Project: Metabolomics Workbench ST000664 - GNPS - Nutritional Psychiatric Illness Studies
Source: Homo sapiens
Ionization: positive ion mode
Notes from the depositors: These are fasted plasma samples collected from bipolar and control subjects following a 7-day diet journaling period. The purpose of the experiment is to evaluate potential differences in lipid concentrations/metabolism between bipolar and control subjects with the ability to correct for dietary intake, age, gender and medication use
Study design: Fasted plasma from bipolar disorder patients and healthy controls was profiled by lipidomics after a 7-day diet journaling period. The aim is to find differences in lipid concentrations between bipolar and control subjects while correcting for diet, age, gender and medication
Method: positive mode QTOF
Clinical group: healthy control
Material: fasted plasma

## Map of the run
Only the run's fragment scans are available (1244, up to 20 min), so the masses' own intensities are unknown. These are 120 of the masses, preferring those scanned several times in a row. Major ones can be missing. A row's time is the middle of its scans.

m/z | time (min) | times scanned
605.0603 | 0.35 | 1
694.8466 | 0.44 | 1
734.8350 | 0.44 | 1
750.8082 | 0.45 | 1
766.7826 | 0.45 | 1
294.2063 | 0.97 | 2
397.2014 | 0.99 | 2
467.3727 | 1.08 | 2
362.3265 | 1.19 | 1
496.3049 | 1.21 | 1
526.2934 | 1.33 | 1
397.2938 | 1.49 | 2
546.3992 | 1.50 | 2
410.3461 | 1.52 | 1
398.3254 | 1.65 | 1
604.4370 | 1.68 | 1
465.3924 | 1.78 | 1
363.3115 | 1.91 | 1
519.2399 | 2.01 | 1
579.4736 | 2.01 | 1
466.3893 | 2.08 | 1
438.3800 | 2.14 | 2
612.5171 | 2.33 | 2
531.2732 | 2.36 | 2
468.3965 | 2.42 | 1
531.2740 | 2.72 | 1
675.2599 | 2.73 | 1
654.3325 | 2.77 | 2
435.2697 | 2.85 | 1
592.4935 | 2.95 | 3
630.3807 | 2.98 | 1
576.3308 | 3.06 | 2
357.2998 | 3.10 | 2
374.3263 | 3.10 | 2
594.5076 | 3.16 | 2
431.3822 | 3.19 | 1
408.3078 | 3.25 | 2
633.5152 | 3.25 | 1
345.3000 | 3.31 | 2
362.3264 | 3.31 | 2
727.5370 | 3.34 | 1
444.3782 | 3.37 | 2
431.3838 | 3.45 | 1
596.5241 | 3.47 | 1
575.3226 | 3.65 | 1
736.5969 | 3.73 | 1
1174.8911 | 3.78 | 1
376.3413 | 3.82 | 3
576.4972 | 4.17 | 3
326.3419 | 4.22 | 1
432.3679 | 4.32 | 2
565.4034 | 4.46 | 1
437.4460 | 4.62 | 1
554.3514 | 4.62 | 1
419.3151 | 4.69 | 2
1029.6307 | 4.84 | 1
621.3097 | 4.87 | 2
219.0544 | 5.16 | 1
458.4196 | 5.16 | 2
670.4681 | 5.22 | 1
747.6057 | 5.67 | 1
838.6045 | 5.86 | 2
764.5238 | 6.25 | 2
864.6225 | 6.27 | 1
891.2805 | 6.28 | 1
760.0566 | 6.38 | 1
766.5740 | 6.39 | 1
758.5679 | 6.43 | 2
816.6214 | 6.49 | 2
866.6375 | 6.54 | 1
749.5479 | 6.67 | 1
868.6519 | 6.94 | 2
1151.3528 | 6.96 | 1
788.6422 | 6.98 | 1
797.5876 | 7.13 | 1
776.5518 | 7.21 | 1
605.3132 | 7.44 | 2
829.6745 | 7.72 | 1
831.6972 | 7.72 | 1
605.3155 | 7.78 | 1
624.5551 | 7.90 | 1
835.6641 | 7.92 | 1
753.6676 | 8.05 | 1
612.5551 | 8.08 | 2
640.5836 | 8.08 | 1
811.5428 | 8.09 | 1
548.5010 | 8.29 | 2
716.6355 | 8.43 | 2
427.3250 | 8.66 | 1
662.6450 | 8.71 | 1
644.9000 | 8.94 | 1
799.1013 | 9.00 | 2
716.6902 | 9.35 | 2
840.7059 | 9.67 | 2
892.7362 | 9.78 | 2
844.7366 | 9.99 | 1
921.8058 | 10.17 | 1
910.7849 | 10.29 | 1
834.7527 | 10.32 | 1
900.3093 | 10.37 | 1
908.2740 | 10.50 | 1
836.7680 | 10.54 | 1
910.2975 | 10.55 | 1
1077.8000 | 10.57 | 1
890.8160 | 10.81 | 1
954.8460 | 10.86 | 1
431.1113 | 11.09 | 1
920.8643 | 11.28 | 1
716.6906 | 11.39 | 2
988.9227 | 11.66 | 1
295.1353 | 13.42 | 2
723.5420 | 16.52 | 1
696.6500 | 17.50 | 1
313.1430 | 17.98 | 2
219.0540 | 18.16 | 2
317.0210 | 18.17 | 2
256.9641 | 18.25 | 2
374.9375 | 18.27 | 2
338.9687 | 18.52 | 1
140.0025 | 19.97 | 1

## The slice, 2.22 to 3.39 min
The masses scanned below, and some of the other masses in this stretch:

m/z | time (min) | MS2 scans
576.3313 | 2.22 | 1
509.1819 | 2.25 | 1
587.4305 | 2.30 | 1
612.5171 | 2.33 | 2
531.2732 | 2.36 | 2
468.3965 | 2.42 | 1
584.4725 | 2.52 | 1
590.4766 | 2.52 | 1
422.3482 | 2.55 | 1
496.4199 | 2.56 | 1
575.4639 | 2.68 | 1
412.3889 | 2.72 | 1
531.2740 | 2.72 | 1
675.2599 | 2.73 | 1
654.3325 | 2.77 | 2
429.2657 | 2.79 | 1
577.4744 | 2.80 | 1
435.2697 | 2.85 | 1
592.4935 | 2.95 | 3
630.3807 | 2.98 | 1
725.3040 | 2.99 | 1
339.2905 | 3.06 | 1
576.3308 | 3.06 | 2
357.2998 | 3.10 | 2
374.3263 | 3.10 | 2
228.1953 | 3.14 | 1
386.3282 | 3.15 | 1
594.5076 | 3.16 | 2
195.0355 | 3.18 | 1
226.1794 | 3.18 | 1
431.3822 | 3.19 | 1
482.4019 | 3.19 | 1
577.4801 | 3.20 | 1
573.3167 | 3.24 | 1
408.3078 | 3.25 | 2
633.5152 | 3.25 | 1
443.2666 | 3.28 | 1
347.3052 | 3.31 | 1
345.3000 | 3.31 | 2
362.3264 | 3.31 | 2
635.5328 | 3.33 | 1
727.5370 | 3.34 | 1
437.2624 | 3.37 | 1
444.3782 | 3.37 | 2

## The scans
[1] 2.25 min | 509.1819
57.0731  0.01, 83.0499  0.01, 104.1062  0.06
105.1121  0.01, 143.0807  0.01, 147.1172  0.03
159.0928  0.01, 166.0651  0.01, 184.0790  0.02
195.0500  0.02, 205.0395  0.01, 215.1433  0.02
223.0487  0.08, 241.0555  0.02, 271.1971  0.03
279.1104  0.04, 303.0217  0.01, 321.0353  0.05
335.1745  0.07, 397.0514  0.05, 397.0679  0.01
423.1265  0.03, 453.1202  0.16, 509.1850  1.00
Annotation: Mass differences fit C4H8 to 453.1202. Fragments with one fitting formula: 147.1172 C11H15+, 104.1062 C5H14NO+. No confident formula. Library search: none.

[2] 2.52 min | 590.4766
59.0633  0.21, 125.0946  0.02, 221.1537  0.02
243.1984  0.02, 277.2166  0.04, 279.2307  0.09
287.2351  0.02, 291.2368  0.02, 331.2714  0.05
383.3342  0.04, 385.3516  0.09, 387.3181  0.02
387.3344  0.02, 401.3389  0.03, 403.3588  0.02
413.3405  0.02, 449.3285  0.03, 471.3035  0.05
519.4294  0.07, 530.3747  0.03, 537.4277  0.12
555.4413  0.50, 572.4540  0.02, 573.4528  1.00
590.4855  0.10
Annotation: Best ion formula, uncertain: C36H64NO5+. Confidence 0.77.
Fragment ions: m/z 277.2166 C18H29O2+ | m/z 279.2307 C18H31O2+ | m/z 383.3342 C27H43O+ | m/z 537.4277 C36H57O3+ | m/z 555.4413 C36H59O4+ | m/z 573.4528 C36H61O5+ | m/z 590.4855 C36H64NO5+ precursor

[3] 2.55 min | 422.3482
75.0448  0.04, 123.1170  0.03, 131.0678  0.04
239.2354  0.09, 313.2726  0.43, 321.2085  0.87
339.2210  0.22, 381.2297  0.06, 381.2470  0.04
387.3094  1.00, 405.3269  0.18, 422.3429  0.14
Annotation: [M+NH4]+ of C22H44O6; a weak lead is [3-(2,3-dihydroxypropoxy)-2-hydroxypropyl] hexadecanoate, CCCCCCCCCCCCCCCC(=O)OCC(O)COCC(O)CO or something close to it. Confidence 0.62. Likely class: Glycerolipids.
Fragment ions: m/z 313.2726 C19H37O3+ | m/z 387.3094 C22H43O5+

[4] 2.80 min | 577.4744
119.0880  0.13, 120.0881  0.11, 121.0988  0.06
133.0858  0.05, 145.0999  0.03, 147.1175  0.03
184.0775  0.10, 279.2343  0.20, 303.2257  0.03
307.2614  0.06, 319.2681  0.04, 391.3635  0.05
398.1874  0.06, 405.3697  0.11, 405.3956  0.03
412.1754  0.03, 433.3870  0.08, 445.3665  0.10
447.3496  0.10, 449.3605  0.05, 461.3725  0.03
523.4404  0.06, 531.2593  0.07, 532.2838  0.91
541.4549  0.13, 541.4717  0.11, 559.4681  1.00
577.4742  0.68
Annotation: Mass differences fit H2O to 559.4681, 2 H2O to 541.4549. No confident formula. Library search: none.

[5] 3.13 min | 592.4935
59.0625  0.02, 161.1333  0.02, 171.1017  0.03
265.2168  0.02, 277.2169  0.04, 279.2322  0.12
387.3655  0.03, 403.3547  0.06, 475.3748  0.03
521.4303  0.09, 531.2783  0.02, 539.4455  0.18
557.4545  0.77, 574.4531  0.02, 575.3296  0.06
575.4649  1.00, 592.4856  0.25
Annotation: Ion C36H66NO5+, likely [M+NH4]+ of C36H62O5; structure open. Confidence 0.91.
Fragment ions: m/z 277.2169 C18H29O2+ | m/z 279.2322 C18H31O2+ | m/z 539.4455 C36H59O3+ | m/z 557.4545 C36H61O4+ | m/z 575.4649 C36H63O5+

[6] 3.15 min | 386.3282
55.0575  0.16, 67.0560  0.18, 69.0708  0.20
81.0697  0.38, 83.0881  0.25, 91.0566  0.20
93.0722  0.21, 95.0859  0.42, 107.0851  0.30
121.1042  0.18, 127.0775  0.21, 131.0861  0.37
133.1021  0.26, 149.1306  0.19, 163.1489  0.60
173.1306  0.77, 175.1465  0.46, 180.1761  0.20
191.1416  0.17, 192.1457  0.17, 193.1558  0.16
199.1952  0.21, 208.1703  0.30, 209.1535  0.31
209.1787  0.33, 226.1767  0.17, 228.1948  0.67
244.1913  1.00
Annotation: Fragments with one fitting formula: 163.1489 C12H19+, 133.1021 C10H13+, 131.0861 C10H11+, 95.0859 C7H11+, 81.0697 C6H9+, 69.0708 C5H9+. No confident formula. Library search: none.

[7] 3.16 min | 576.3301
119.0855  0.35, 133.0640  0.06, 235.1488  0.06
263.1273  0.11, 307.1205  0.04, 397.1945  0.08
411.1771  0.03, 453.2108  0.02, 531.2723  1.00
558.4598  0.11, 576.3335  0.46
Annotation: Mass differences fit C2H7N to 531.2723. Fragments with one fitting formula: 119.0855 C9H11+. No confident formula. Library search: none.

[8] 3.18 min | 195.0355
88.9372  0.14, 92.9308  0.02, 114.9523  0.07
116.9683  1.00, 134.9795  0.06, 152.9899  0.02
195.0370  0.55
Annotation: Reads as inorganic or metal-containing ion. Confidence 0.80.

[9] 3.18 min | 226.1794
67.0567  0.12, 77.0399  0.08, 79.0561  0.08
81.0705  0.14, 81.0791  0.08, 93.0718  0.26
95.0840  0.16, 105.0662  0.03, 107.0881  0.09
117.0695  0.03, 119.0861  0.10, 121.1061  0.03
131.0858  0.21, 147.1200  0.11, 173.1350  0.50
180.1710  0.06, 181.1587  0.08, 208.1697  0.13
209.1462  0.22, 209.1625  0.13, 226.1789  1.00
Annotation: The ion is C13H24NO2+. A better scan would help confirm this.

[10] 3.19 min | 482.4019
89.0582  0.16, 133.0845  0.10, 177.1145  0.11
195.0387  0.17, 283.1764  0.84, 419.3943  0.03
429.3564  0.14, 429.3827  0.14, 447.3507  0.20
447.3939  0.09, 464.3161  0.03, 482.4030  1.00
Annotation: Ion C25H56NO7+, likely [M+NH4]+ of C25H52O7; structure open. A better scan would help confirm this. Confidence 0.86.
Fragment ions: m/z 283.1764 C12H27O7+ | m/z 429.3564 C25H49O5+ | m/z 482.4030 C25H56NO7+ precursor
Ranked candidates for C25H52O7 [M+NH4]+: CCCCCCCCCCCCCOCCOCCOCCOCCOCCOCCO: 21% | CCCCCCCCCCCC(C)OCCOCCOCCOCCOCCOCCO (in silico): 7% | other: 72%

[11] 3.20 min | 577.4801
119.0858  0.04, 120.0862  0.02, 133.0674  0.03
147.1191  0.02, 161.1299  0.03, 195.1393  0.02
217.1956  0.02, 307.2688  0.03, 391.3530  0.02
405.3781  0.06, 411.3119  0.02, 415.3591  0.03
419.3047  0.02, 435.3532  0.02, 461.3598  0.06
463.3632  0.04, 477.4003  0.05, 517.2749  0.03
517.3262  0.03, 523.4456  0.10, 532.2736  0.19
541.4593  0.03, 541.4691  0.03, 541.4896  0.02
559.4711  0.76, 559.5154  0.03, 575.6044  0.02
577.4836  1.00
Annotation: Ion C36H65O5+, likely [M+H]+ of C36H64O5; structure open. Confidence 0.77.
Fragment ions: m/z 119.0858 C9H11+ | m/z 559.4711 C36H63O4+ | m/z 577.4836 C36H65O5+ precursor

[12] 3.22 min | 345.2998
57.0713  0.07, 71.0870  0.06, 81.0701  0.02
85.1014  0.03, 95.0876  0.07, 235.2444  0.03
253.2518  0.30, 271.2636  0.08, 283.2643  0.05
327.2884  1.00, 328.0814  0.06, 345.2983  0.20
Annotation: A weak lead: MG 17:0, C20H40O4, [M+H]+. Confidence 0.62.
Fragment ions: m/z 253.2518 C17H33O+ | m/z 271.2636 C17H35O2+ | m/z 283.2643 C18H35O2+ | m/z 327.2884 C20H39O3+ | m/z 345.2983 C20H41O4+ precursor

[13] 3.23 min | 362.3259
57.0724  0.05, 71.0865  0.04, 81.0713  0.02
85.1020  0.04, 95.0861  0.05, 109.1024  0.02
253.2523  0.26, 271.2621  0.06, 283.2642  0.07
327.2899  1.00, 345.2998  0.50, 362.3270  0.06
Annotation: Appears at about the same time as scan 12, and together they fit one molecule, C20H40O4, as [M+H]+ there and [M+NH4]+ here. Likely the lipid MG 17:0 (C20H40O4, [M+NH4]+). Confidence 0.83.
Fragment ions: m/z 71.0865 C5H11+ | m/z 95.0861 C7H11+ | m/z 253.2523 C17H33O+ | m/z 271.2621 C17H35O2+ | m/z 283.2642 C18H35O2+ | m/z 327.2899 C20H39O3+ | m/z 345.2998 C20H41O4+ | m/z 362.3270 C20H44NO4+ precursor

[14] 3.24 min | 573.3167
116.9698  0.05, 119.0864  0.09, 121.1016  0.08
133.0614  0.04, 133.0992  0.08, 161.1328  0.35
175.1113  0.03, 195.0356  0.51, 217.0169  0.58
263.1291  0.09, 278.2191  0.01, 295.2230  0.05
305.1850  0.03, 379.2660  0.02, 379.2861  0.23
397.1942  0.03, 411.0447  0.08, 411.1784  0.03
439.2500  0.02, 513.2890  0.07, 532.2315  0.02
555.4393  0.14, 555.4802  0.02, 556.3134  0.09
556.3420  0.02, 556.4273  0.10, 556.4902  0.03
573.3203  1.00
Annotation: Fragments with one fitting formula: 161.1328 C12H17+, 121.1016 C9H13+, 119.0864 C9H11+. No confident formula. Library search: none.

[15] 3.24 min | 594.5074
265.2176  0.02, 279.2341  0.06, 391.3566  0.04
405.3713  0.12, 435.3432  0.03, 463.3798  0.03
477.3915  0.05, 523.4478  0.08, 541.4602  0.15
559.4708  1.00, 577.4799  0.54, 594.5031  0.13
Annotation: Appears at about the same time as scan 11, and the two masses fit one molecule, C36H64O5, as [M+H]+ there and [M+NH4]+ here. That would make the ion C36H68NO5+.
Fragment ions: m/z 279.2341 C18H31O2+ | m/z 391.3566 C26H47O2+ | m/z 405.3713 C27H49O2+ | m/z 477.3915 C30H53O4+ | m/z 541.4602 C36H61O3+ | m/z 559.4708 C36H63O4+ | m/z 577.4799 C36H65O5+

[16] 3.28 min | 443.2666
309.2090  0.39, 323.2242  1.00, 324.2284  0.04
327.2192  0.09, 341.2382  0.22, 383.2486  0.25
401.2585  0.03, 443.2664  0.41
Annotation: Mass differences fit C2H4O2 to 383.2486. Formula candidates: C21H39N4O4S+, score 0.09. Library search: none.

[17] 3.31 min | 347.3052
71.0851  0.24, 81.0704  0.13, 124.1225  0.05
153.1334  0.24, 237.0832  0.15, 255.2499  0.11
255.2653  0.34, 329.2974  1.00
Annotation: Mass differences fit H2O to 329.2974. Fragments with one fitting formula: 81.0704 C6H9+, 71.0851 C5H11+. No confident formula. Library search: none.

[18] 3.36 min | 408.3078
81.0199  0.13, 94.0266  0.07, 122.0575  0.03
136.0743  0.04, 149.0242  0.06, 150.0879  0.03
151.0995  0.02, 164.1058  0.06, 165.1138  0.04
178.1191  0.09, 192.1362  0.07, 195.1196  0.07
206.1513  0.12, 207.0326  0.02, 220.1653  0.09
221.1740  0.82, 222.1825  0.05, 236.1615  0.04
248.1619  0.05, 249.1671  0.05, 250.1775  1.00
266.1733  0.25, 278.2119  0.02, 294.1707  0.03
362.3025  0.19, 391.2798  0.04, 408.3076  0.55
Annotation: Best ion formula, uncertain: C22H43NNaO4+. This ion alone may not settle the call. Confidence 0.67.
Fragment ions: m/z 81.0199 C4H3NO+• | m/z 94.0266 C3H5NNaO+ | m/z 164.1058 C8H15NNaO+ | m/z 192.1362 C10H19NNaO+ | m/z 206.1513 C11H21NNaO+ | m/z 221.1740 C11H25O4+ | m/z 222.1825 C12H25NNaO+ | m/z 248.1619 C13H23NNaO2+ | m/z 250.1775 C13H25NNaO2+ | m/z 266.1733 C13H25NNaO3+ | m/z 362.3025 C21H41NNaO2+ | m/z 408.3076 C22H43NNaO4+ precursor

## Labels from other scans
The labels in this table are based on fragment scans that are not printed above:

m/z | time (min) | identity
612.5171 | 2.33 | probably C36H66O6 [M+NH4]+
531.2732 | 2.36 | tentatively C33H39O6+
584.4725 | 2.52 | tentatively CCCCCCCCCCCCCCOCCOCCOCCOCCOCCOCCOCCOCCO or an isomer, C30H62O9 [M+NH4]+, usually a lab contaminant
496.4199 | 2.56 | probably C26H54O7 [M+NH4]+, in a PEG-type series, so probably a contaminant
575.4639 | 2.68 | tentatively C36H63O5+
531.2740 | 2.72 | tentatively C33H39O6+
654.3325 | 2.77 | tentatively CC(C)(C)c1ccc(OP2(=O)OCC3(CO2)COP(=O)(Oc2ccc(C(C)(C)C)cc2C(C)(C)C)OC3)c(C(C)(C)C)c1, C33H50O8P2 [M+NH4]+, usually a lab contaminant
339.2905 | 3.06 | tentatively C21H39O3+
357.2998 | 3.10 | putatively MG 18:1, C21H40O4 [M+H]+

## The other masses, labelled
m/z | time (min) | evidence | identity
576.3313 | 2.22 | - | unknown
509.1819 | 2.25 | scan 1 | unknown
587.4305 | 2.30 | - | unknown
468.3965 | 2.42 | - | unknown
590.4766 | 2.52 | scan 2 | tentatively C36H64NO5+
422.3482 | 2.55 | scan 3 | tentatively [3-(2,3-dihydroxypropoxy)-2-hydroxypropyl] hexadecanoate or an isomer, C22H44O6 [M+NH4]+, usually a lab contaminant
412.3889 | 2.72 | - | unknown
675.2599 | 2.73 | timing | probably [M+K]+ of the molecule that gives 654.3325 (C33H50O8P2), usually a lab contaminant
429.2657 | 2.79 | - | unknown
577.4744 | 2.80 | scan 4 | unknown
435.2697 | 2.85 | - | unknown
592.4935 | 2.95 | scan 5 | probably C36H62O5 [M+NH4]+
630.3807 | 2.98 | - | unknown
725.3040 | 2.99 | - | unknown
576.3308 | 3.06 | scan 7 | unknown
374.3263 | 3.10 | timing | probably [M+NH4]+ of the molecule that gives 357.2998 (putatively MG 18:1)
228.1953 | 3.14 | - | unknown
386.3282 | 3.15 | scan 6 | unknown
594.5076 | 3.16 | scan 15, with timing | probably [M+NH4]+ of the molecule that gives 577.4801 (C36H64O5)
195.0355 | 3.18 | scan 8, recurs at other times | probably an inorganic or metal-containing ion (perhaps background, or a peak's tail)
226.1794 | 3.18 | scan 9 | probably C13H24NO2+
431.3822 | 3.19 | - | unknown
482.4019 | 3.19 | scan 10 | probably C25H52O7 [M+NH4]+
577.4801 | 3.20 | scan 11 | probably C36H64O5 [M+H]+
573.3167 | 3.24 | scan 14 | unknown
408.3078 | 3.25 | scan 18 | tentatively C22H43NNaO4+
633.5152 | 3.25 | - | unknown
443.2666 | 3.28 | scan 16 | unknown
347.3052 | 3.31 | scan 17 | unknown
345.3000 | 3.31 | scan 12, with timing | probably [M+H]+ of the molecule that gives 362.3264 (likely MG 17:0)
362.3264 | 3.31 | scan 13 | likely MG 17:0, C20H40O4 [M+NH4]+
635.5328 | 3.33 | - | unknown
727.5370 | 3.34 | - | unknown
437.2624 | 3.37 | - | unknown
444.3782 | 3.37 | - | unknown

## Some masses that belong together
- At 2.77 min, 2 masses probably come from one molecule, tentatively CC(C)(C)c1ccc(OP2(=O)OCC3(CO2)COP(=O)(Oc2ccc(C(C)(C)C)cc2C(C)(C)C)OC3)c(C(C)(C)C)c1 (C33H50O8P2), usually a lab contaminant: 654.3325 [M+NH4]+ and 675.2599 [M+K]+.
- At 3.10 min, 2 masses probably come from one molecule, putatively MG 18:1 (C21H40O4): 357.2998 [M+H]+ and 374.3263 [M+NH4]+.
- At 3.20 min, 2 masses probably come from one molecule, C36H64O5: 577.4801 [M+H]+ and 594.5076 [M+NH4]+.
- At 3.31 min, 2 masses probably come from one molecule, likely MG 17:0 (C20H40O4): 362.3264 [M+NH4]+ and 345.3000 [M+H]+.